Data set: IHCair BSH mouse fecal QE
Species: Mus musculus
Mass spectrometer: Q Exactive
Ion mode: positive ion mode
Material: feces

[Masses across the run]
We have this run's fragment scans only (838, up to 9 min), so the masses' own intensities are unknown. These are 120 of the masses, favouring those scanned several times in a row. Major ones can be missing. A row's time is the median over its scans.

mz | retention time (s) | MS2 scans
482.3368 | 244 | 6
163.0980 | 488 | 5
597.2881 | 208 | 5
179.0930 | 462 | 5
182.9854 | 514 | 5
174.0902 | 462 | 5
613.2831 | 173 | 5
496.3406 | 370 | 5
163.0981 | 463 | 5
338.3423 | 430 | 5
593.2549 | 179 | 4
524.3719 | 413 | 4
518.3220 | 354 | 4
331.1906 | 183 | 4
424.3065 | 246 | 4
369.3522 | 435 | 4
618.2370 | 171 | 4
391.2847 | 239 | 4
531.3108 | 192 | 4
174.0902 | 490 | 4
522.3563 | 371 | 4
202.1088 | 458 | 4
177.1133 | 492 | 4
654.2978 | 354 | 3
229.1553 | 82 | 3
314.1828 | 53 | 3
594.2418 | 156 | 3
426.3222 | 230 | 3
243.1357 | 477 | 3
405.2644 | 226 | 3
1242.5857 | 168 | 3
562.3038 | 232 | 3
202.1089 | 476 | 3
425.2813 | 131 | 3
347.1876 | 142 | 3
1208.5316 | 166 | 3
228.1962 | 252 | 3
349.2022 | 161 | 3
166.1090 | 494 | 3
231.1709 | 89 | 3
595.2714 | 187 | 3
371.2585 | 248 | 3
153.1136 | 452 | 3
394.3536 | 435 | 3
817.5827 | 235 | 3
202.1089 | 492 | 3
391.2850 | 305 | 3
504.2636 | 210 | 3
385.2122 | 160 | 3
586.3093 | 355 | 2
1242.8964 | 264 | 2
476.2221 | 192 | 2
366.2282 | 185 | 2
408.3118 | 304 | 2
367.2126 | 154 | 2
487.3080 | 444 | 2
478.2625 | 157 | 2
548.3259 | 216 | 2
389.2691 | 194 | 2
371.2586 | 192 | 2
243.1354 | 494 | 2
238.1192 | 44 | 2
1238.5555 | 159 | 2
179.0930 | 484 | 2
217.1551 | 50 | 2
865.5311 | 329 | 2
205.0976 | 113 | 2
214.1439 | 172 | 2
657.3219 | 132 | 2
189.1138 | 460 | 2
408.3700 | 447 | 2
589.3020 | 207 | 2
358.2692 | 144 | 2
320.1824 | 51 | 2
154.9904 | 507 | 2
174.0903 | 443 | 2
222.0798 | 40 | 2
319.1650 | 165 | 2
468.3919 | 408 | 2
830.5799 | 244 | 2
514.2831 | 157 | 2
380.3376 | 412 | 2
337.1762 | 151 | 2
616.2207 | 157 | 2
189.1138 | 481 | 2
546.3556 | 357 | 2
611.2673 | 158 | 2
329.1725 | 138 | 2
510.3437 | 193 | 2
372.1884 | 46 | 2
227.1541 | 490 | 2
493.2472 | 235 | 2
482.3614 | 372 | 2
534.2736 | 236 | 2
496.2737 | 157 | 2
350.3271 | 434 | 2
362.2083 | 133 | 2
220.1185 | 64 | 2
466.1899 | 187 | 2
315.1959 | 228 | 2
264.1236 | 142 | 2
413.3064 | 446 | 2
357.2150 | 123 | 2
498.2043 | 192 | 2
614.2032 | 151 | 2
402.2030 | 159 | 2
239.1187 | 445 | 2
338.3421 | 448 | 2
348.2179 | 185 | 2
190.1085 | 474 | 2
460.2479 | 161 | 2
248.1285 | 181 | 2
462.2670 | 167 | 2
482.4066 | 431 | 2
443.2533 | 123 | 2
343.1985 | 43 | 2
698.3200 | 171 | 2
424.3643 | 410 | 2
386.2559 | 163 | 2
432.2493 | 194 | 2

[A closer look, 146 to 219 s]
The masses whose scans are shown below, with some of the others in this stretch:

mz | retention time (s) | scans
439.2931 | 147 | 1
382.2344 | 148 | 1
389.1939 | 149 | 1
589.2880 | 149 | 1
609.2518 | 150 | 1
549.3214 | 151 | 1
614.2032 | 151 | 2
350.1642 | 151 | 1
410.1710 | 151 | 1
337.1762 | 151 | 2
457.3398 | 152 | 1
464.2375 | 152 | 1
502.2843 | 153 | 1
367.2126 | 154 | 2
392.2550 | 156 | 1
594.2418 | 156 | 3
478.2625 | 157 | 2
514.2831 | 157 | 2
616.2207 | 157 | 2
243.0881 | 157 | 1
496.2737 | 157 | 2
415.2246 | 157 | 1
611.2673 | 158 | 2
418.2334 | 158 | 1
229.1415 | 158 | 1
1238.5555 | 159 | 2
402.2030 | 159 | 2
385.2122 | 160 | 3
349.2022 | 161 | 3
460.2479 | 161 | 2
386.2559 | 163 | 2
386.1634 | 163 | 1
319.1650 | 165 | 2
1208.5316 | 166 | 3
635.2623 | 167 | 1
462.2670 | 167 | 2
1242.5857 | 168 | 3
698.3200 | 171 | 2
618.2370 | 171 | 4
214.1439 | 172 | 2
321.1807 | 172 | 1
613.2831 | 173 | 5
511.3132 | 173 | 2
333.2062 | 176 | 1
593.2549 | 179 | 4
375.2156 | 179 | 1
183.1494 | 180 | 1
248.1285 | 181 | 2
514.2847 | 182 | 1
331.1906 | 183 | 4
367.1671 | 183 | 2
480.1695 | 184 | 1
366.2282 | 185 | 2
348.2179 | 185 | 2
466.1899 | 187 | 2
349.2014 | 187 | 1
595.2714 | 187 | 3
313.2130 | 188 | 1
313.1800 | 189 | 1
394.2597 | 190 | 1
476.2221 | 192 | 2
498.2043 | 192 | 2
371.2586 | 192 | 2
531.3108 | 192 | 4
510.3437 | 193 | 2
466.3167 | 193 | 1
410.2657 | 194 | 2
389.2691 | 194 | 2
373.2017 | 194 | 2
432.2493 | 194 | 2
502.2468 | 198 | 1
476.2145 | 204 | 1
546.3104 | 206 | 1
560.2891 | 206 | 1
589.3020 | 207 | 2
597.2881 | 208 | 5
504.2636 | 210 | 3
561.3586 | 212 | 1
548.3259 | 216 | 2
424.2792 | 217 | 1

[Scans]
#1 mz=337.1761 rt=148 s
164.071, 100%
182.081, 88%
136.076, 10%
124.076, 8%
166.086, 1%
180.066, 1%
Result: Tentative composition C17H25N2O5+. Another ion of the same compound would help confirm this.
Annotated peaks:
m/z 182.081 C9H12NO3+
m/z 164.071 C9H10NO2+
m/z 136.076 C8H10NO+
m/z 124.076 C7H10NO+

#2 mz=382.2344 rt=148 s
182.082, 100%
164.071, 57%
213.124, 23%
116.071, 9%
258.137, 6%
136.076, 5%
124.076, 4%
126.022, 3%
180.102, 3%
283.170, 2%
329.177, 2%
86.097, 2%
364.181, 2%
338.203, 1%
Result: Tentative composition C19H32N3O5+. Another ion of the same compound would help confirm this.
Annotated peaks:
m/z 213.124 C10H17N2O3+
m/z 182.082 C9H12NO3+
m/z 164.071 C9H10NO2+
m/z 136.076 C8H10NO+
m/z 116.071 C5H10NO2+

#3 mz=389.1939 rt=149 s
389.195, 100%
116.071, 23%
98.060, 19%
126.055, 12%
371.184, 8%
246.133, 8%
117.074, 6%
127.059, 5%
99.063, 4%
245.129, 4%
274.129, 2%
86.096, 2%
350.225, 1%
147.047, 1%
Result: Ion formula C20H30NaO6+; adduct and structure open. Another ion of the same compound would help confirm this.

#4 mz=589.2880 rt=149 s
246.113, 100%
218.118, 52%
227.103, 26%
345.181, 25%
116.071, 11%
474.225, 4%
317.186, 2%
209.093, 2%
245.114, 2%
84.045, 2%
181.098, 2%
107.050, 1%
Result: Tentative composition C29H41N4O9+.
Annotated peaks:
m/z 345.181 C19H25N2O4+
m/z 246.113 C14H16NO3+
m/z 227.103 C10H15N2O4+
m/z 218.118 C13H16NO2+
m/z 116.071 C5H10NO2+

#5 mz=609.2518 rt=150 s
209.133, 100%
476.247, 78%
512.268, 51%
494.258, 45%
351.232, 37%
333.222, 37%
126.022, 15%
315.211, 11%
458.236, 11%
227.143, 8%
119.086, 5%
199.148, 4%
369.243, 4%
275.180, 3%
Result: Tentative composition C26H45N2O10S2+.
Structure candidates for C26H41NO10S2 [M+NH4]+, most likely first:
11% CC(CCC(=O)NCCS(=O)(=O)O)C1CCC2C3C(=O)CC4CC(=O)CCC4(C)C3CC(OS(=O)(=O)O)C12C (in silico)
4% CC(CCC(=O)NCCS(=O)(=O)O)C1CCC2C3C(OS(=O)(=O)O)CC4=CC(=O)CCC4(C)C3CC(O)C12C (in silico)
85% something else
Annotated peaks:
m/z 512.268 C26H42NO7S+ (H3NO3S lost)
m/z 227.143 C16H19O+
m/z 199.148 C15H19+
m/z 126.022 C2H8NO3S+
m/z 119.086 C9H11+

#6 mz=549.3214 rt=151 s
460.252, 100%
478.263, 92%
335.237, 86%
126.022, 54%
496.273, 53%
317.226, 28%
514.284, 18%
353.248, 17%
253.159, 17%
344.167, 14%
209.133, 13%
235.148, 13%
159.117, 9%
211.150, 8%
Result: Likely formula C26H45NO8S ([M+NH4]+, ion C26H49N2O8S+). This scan alone may not settle the call.
Annotated peaks:
m/z 514.284 C26H44NO7S+ (H2O + NH3 lost)
m/z 496.273 C26H42NO6S+ (2 H2O + NH3 lost)
m/z 478.263 C26H40NO5S+
m/z 460.252 C26H38NO4S+
m/z 344.167 C17H28O5S+•
m/z 317.226 C16H33N2O2S+
m/z 209.133 C16H17+
m/z 159.117 C12H15+
m/z 126.022 C2H8NO3S+

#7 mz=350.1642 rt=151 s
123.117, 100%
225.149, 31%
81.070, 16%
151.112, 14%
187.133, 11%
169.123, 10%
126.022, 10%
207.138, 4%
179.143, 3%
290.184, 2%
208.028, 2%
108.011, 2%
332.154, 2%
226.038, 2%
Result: Candidate ion formulas, none certain: C15H28NO6S+, score 0.80. Top candidate: [M+H]+ of C15H27NO6S. Assuming C15H28NO6S+: fragment formulas: 225.149 C13H21O3+, 187.133 C10H19O3+, 169.123 C10H17O2+, 151.112 C10H15O+, 126.022 C2H8NO3S+, 123.117 C9H15+, 81.070 C6H9+.

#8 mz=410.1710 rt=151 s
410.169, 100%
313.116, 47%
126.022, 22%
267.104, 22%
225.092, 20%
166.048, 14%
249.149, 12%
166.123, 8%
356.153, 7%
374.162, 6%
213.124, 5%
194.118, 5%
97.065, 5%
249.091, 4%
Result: Tentative composition C20H25N3NaO5+. Another ion of the same compound would help confirm this.
Annotated peaks:
m/z 410.169 C20H25N3NaO5+ precursor
m/z 313.116 C15H18N2NaO4+ (C5H7NO lost)
m/z 249.149 C15H21O3+
m/z 249.091 C17H13O2+
m/z 225.092 C15H13O2+
m/z 213.124 C10H17N2O3+
m/z 194.118 C11H16NO2+
m/z 166.123 C10H16NO+
m/z 166.048 C6H9NNaO3+
m/z 97.065 C6H9O+

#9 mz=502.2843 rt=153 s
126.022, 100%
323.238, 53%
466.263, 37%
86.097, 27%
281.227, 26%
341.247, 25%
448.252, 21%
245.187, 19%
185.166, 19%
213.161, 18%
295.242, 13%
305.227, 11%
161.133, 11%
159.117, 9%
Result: Likely formula C25H43NO7S ([M+H]+, ion C25H44NO7S+). Class: Steroids and steroid derivatives.
Structure candidates for C25H43NO7S [M+H]+, most likely first:
12% CC(CC(=O)NCCS(=O)(=O)O)C1CCC2C3C(O)C(O)C4CC(O)CCC4(C)C3CCC12C (in silico)
88% something else
Annotated peaks:
m/z 466.263 C25H40NO5S+ (2 H2O lost)
m/z 448.252 C25H38NO4S+ (3 H2O lost)
m/z 341.247 C23H33O2+
m/z 323.238 C23H31O+
m/z 305.227 C23H29+
m/z 295.242 C22H31+
m/z 161.133 C12H17+
m/z 159.117 C12H15+
m/z 126.022 C2H8NO3S+
m/z 86.097 C5H12N+

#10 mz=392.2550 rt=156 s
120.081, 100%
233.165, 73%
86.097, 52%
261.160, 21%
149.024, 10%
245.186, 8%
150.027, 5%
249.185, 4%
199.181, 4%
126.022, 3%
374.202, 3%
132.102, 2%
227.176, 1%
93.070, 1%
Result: [M+H]+ of C21H33N3O4; a weak lead is Phe-Leu-Ile, CCC(C)C(NC(=O)C(CC(C)C)NC(=O)C(N)Cc1ccccc1)C(=O)O or something close to it.
Annotated peaks:
m/z 261.160 C15H21N2O2+
m/z 249.185 C16H25O2+
m/z 245.186 C12H25N2O3+
m/z 233.165 C14H21N2O+
m/z 149.024 C8H5O3+
m/z 120.081 C8H10N+
m/z 86.097 C5H12N+

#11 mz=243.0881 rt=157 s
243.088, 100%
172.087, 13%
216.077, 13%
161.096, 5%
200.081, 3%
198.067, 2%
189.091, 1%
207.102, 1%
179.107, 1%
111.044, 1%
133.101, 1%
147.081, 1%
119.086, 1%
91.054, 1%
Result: [M+H]+ of C12H10N4O2, probably lumichrome, Cc1cc2nc3[nH]c(=O)[nH]c(=O)c3nc2cc1C.
Structure candidates for C12H10N4O2 [M+H]+, most likely first:
77% lumichrome, Cc1cc2nc3[nH]c(=O)[nH]c(=O)c3nc2cc1C
5% 8,9-dimethyl-1H-pyrimido[5,4-c]cinnoline-2,4-dione, Cc1cc2nnc3c(=O)[nH]c(=O)[nH]c3c2cc1C
18% something else
Annotated peaks:
m/z 243.088 C12H11N4O2+ precursor
m/z 216.077 C11H10N3O2+ (HCN lost)
m/z 198.067 C11H8N3O+ (CH3NO lost)
m/z 172.087 C10H10N3+ (C2HNO2 lost)
m/z 147.081 C10H11O+ (C2N4O lost)
m/z 119.086 C9H11+
m/z 111.044 C6H7O2+

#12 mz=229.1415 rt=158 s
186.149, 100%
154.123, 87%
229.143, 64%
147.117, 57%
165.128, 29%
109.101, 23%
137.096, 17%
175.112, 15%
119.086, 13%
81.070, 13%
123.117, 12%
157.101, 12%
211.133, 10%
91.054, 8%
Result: Ion formula C12H21O4+; adduct and structure open.
Annotated peaks:
m/z 229.143 C12H21O4+ precursor
m/z 211.133 C12H19O3+ (H2O lost)
m/z 175.112 C12H15O+ (3 H2O lost)
m/z 165.128 C11H17O+ (CH2O2 + H2O lost)
m/z 157.101 C12H13+
m/z 147.117 C11H15+
m/z 137.096 C9H13O+ (C3H8O3 lost)
m/z 123.117 C9H15+
m/z 119.086 C9H11+
m/z 109.101 C8H13+
m/z 91.054 C7H7+
m/z 81.070 C6H9+

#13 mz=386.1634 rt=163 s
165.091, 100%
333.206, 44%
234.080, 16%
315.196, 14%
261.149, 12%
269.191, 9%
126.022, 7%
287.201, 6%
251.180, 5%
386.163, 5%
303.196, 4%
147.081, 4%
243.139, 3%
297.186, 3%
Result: [M+H]+ of C18H27NO6S, probably alpha-CEHC taurine, Cc1c(C)c2c(c(C)c1O)CCC(C)(CCC(=O)NCCS(=O)(=O)O)O2.
Structure candidates for C18H27NO6S [M+H]+, most likely first:
71% alpha-CEHC taurine, Cc1c(C)c2c(c(C)c1O)CCC(C)(CCC(=O)NCCS(=O)(=O)O)O2
29% something else
Annotated peaks:
m/z 386.163 C18H28NO6S+ precursor
m/z 261.149 C16H21O3+
m/z 234.080 C9H16NO4S+
m/z 165.091 C10H13O2+
m/z 126.022 C2H8NO3S+

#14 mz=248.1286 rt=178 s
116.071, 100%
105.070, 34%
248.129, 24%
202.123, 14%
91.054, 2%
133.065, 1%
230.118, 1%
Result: Level 2: C14H17NO3 | [M+H]+ | O=C(O)C1CCCN1C(=O)CCc1ccccc1 Regioisomers cannot be ruled out by MS2.
Annotated peaks:
m/z 248.129 C14H18NO3+ precursor
m/z 202.123 C13H16NO+ (CH2O2 lost)
m/z 133.065 C9H9O+
m/z 116.071 C5H10NO2+
m/z 105.070 C8H9+
m/z 91.054 C7H7+ benzyl/tropylium

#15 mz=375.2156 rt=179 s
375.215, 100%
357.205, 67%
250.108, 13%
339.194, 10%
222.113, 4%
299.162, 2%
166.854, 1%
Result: Likely formula C20H32O5 ([M+Na]+, ion C20H32NaO5+).
Structure candidates for C20H32O5 [M+Na]+, most likely first:
14% Prostaglandin E2, CCCCCC(O)C=CC1C(O)CC(=O)C1CC=CCCCC(=O)O
11% PGI2, CCCCCC(O)C=CC1C(O)CC2OC(=CCCCC(=O)O)CC21
5% CC1=CC(=O)CC(C)(O)C2C(O)CC(C)(O)C2C(=O)C(C(C)C)CC1
70% something else
Annotated peaks:
m/z 375.215 C20H32NaO5+ precursor
m/z 357.205 C20H30NaO4+ (H2O lost)

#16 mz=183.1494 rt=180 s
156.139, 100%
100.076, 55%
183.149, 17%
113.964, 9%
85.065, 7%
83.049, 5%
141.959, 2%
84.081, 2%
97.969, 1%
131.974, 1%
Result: Likely formula C10H18N2O ([M+H]+, ion C10H19N2O+).
Annotated peaks:
m/z 183.149 C10H19N2O+ precursor
m/z 156.139 C9H18NO+ (HCN lost)
m/z 100.076 C5H10NO+ (C5H9N lost)
m/z 85.065 C5H9O+ (C5H10N2 lost)
m/z 83.049 C5H7O+

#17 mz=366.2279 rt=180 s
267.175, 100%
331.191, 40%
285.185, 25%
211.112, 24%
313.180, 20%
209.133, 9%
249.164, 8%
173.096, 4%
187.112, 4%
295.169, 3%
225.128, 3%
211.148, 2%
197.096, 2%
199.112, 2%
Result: Likely formula C20H28O5 ([M+NH4]+, ion C20H32NO5+).
Annotated peaks:
m/z 331.191 C20H27O4+ (H2O + NH3 lost)
m/z 313.180 C20H25O3+ (2 H2O + NH3 lost)
m/z 285.185 C19H25O2+
m/z 267.175 C19H23O+
m/z 249.164 C19H21+

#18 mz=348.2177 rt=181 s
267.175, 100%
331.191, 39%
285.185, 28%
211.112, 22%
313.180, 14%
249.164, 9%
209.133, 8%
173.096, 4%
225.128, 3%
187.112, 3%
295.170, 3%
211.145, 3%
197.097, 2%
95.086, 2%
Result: Likely formula C20H26O4 ([M+NH4]+, ion C20H30NO4+).
Structure candidates for C20H26O4 [M+NH4]+, most likely first:
7% C=C(CO)c1ccc2c(c1)C(O)CC1C(C)(C(=O)O)CCCC21C
3% 15-Hydroxy-7-oxodehydroabietic acid, CC(C)(O)c1ccc2c(c1)C(=O)CC1C(C)(C(=O)O)CCCC21C
90% something else
Annotated peaks:
m/z 331.191 C20H27O4+ (NH3 lost)
m/z 313.180 C20H25O3+ (H2O + NH3 lost)
m/z 285.185 C19H25O2+ (CH5NO2 lost)
m/z 267.175 C19H23O+
m/z 249.164 C19H21+

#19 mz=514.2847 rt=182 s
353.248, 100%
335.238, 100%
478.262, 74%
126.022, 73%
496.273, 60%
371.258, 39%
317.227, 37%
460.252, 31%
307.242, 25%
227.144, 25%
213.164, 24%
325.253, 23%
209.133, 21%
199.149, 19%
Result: Ion formula C26H44NO7S+; adduct and structure open.
Annotated peaks:
m/z 496.273 C26H42NO6S+ (H2O lost)
m/z 478.262 C26H40NO5S+ (2 H2O lost)
m/z 460.252 C26H38NO4S+ (3 H2O lost)
m/z 371.258 C24H35O3+
m/z 353.248 C24H33O2+
m/z 335.238 C24H31O+
m/z 325.253 C23H33O+
m/z 317.227 C24H29+
m/z 307.242 C23H31+
m/z 227.144 C16H19O+
m/z 213.164 C16H21+
m/z 209.133 C16H17+
m/z 199.149 C15H19+
m/z 126.022 C2H8NO3S+

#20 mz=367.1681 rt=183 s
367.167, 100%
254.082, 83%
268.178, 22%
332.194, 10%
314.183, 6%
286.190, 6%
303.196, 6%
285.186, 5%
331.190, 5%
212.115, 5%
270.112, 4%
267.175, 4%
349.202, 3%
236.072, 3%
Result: Likely formula C16H28N2O4S ([M+Na]+, ion C16H28N2NaO4S+).
Annotated peaks:
m/z 367.167 C16H28N2NaO4S+ precursor
m/z 268.178 C14H24N2O3+•
m/z 254.082 C10H17NNaO3S+

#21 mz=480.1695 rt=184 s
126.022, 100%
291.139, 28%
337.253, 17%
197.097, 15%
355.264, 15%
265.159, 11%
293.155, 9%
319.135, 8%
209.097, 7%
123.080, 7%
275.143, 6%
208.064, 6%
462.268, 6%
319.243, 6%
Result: Ion formula C23H30NO8S+; adduct and structure open.
Annotated peaks:
m/z 319.135 C21H19O3+
m/z 293.155 C20H21O2+
m/z 291.139 C20H19O2+
m/z 275.143 C20H19O+
m/z 265.159 C19H21O+
m/z 209.097 C15H13O+
m/z 208.064 C7H14NO4S+
m/z 197.097 C14H13O+
m/z 126.022 C2H8NO3S+
m/z 123.080 C8H11O+

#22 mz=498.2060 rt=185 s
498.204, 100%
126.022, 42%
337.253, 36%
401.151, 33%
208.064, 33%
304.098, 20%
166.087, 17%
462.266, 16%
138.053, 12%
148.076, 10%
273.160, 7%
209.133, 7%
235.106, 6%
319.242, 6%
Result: Tentative composition C24H33N3NaO5S+. Another ion of the same compound would help confirm this.
Annotated peaks:
m/z 498.204 C24H33N3NaO5S+ precursor
m/z 401.151 C19H26N2NaO4S+ (C5H7NO lost)
m/z 304.098 C14H19NNaO3S+
m/z 235.106 C10H16N2NaO3+
m/z 208.064 C7H14NO4S+
m/z 166.087 C9H12NO2+
m/z 148.076 C9H10NO+
m/z 138.053 C5H9NNaO2+
m/z 126.022 C2H8NO3S+

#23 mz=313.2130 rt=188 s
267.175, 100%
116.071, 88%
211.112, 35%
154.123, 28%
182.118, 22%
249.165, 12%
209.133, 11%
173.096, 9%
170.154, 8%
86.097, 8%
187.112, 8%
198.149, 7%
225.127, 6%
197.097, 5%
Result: Likely formula C16H28N2O4 ([M+H]+, ion C16H29N2O4+). Much of the strong signal is not assigned to this ion.

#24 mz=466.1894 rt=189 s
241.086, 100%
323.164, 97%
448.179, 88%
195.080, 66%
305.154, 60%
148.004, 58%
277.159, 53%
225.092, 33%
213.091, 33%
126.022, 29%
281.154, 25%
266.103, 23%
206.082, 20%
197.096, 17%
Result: Tentative composition C23H32NO7S+. This scan alone may not settle the call.
Annotated peaks:
m/z 448.179 C23H30NO6S+ (H2O lost)
m/z 323.164 C21H23O3+
m/z 305.154 C21H21O2+
m/z 281.154 C19H21O2+
m/z 277.159 C20H21O+
m/z 266.103 C13H16NO5+
m/z 241.086 C15H13O3+
m/z 225.092 C15H13O2+
m/z 213.091 C14H13O2+
m/z 206.082 C11H12NO3+
m/z 197.096 C14H13O+
m/z 195.080 C14H11O+
m/z 126.022 C2H8NO3S+

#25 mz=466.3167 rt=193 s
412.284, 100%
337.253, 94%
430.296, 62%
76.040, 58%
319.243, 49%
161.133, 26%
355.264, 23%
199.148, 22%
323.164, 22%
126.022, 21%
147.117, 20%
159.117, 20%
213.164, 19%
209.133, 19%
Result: [M+H]+ of C26H43NO6; best candidate, uncertain: glycohyocholic acid, CC(CCC(=O)NCC(=O)O)C1CCC2C3C(O)C(O)C4CC(O)CCC4(C)C3CCC12C.
Structure candidates for C26H43NO6 [M+H]+, most likely first:
67% glycohyocholic acid, CC(CCC(=O)NCC(=O)O)C1CCC2C3C(O)C(O)C4CC(O)CCC4(C)C3CCC12C
33% something else
Annotated peaks:
m/z 430.296 C26H40NO4+ (2 H2O lost)
m/z 412.284 C26H38NO3+ (3 H2O lost)
m/z 355.264 C24H35O2+
m/z 337.253 C24H33O+
m/z 319.243 C24H31+
m/z 213.164 C16H21+
m/z 209.133 C16H17+
m/z 199.148 C15H19+
m/z 161.133 C12H17+
m/z 159.117 C12H15+
m/z 147.117 C11H15+
m/z 76.040 C2H6NO2+

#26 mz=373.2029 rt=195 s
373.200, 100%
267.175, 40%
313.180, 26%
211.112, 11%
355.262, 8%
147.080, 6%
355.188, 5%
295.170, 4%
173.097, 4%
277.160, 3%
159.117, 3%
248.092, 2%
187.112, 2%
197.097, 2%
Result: Fragments with one fitting formula: 159.117 C12H15+. Candidate ion formulas, none certain: C22H29O5+, score 0.19.

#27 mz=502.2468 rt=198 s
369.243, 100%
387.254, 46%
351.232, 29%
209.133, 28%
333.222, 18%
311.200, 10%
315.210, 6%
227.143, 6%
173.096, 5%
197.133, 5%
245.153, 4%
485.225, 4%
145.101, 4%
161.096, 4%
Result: Likely formula C24H36O8S ([M+NH4]+, ion C24H40NO8S+).

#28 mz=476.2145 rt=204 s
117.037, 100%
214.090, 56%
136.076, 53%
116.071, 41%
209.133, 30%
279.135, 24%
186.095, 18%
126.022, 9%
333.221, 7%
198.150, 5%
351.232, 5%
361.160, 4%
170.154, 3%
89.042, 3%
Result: Fragments with one fitting formula: 136.076 C8H10NO+, 116.071 C5H10NO2+.

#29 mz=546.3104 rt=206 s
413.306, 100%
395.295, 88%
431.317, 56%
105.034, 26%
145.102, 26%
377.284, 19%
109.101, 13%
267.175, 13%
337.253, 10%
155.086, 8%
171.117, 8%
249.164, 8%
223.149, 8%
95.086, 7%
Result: Tentative composition C27H48NO8S+.

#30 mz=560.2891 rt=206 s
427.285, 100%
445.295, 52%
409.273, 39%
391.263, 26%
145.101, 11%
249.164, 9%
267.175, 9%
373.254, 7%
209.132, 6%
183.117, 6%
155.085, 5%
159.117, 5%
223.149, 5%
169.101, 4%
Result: Tentative composition C27H46NO9S+.

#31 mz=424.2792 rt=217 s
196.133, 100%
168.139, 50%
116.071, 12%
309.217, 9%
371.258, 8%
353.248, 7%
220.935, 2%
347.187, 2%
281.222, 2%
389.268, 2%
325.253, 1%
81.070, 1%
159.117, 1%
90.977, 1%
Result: Tentative composition C22H38N3O5+.
Annotated peaks:
m/z 309.217 C17H29N2O3+
m/z 196.133 C11H18NO2+
m/z 168.139 C10H18NO+
m/z 116.071 C5H10NO2+

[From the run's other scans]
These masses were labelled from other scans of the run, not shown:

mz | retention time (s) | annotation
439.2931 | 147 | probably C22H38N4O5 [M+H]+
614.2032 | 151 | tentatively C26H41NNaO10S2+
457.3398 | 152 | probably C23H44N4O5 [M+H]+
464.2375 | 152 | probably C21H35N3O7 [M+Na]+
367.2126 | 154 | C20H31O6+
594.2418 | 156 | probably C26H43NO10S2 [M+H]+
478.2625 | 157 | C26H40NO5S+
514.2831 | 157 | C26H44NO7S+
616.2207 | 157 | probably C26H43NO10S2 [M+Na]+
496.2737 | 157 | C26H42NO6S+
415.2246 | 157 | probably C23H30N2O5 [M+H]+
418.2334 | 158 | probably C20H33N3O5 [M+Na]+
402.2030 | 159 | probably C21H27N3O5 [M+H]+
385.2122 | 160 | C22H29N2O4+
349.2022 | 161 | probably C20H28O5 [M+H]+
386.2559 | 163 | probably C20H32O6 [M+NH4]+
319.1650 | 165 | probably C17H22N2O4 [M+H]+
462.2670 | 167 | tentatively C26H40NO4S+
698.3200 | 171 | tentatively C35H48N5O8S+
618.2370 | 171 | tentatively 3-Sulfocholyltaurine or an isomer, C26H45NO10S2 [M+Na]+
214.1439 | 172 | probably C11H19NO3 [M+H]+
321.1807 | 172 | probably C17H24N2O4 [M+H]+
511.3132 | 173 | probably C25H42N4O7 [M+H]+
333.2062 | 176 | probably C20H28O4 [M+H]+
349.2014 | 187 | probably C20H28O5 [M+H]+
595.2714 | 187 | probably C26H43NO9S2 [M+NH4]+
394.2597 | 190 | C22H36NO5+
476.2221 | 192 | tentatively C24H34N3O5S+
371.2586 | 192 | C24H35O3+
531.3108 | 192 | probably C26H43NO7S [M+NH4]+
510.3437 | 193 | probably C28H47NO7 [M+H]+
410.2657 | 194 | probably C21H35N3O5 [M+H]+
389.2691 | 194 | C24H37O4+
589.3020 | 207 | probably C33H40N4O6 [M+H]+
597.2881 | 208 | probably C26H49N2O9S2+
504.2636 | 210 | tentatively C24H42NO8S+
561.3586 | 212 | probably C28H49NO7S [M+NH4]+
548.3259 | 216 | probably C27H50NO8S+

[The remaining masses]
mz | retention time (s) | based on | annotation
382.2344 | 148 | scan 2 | tentatively C19H32N3O5+
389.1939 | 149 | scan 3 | probably C20H30NaO6+
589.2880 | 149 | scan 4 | tentatively C29H41N4O9+
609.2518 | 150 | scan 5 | tentatively C26H45N2O10S2+
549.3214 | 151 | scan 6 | probably C26H45NO8S [M+NH4]+
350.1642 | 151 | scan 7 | unlabelled
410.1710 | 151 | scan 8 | tentatively C20H25N3NaO5+
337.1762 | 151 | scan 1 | tentatively C17H25N2O5+
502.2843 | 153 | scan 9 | probably C25H43NO7S [M+H]+
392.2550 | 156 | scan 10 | tentatively Phe-Leu-Ile or an isomer, C21H33N3O4 [M+H]+
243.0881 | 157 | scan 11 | likely lumichrome, C12H10N4O2 [M+H]+
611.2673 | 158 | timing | probably [M+NH4]+ of the molecule that gives 594.2418 (C26H43NO10S2)
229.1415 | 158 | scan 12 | C12H21O4+
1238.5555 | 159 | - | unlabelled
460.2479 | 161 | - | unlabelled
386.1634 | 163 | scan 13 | likely alpha-CEHC taurine, C18H27NO6S [M+H]+
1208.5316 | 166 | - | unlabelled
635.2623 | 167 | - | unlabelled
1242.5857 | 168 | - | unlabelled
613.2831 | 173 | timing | probably [M+NH4]+ of the molecule that gives 618.2370 (tentatively 3-Sulfocholyltaurine or an isomer)
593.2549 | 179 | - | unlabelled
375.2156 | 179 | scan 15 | probably C20H32O5 [M+Na]+
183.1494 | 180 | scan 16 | probably C10H18N2O [M+H]+
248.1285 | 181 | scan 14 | putatively O=C(O)C1CCCN1C(=O)CCc1ccccc1, C14H17NO3 [M+H]+
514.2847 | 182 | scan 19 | C26H44NO7S+
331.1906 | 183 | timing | probably [M+H-H2O]+ of the molecule that gives 366.2282 (C20H28O5)
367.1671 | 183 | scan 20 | probably C16H28N2O4S [M+Na]+
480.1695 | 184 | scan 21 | C23H30NO8S+
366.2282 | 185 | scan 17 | probably C20H28O5 [M+NH4]+
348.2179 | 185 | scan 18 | probably C20H26O4 [M+NH4]+
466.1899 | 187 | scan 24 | tentatively C23H32NO7S+
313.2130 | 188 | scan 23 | probably C16H28N2O4 [M+H]+ (the spectrum may be mixed)
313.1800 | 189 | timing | probably [M+H-2H2O]+ of the molecule that gives 366.2282 (C20H28O5)
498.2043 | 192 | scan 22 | tentatively C24H33N3NaO5S+
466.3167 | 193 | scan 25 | tentatively glycohyocholic acid, C26H43NO6 [M+H]+
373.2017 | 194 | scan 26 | unlabelled
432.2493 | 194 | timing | probably [M+Na]+ of the molecule that gives 410.2657 (C21H35N3O5)
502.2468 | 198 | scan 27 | probably C24H36O8S [M+NH4]+
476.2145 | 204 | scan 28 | unlabelled
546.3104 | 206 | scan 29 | tentatively C27H48NO8S+
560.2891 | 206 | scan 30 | tentatively C27H46NO9S+
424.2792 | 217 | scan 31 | tentatively C22H38N3O5+

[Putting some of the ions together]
- At 156 s, 2 masses probably come from one molecule, C26H43NO10S2: 594.2418 [M+H]+ and 611.2673 [M+NH4]+.
- At 171 s, 2 masses probably come from one molecule, tentatively 3-Sulfocholyltaurine or an isomer (C26H45NO10S2): 618.2370 [M+Na]+ and 613.2831 [M+NH4]+.
- At 185 s, 3 masses probably come from one molecule, C20H28O5: 366.2282 [M+NH4]+, 331.1906 [M+H-H2O]+ and 313.1800 [M+H-2H2O]+.
- At 194 s, 2 masses probably come from one molecule, C21H35N3O5: 410.2657 [M+H]+ and 432.2493 [M+Na]+.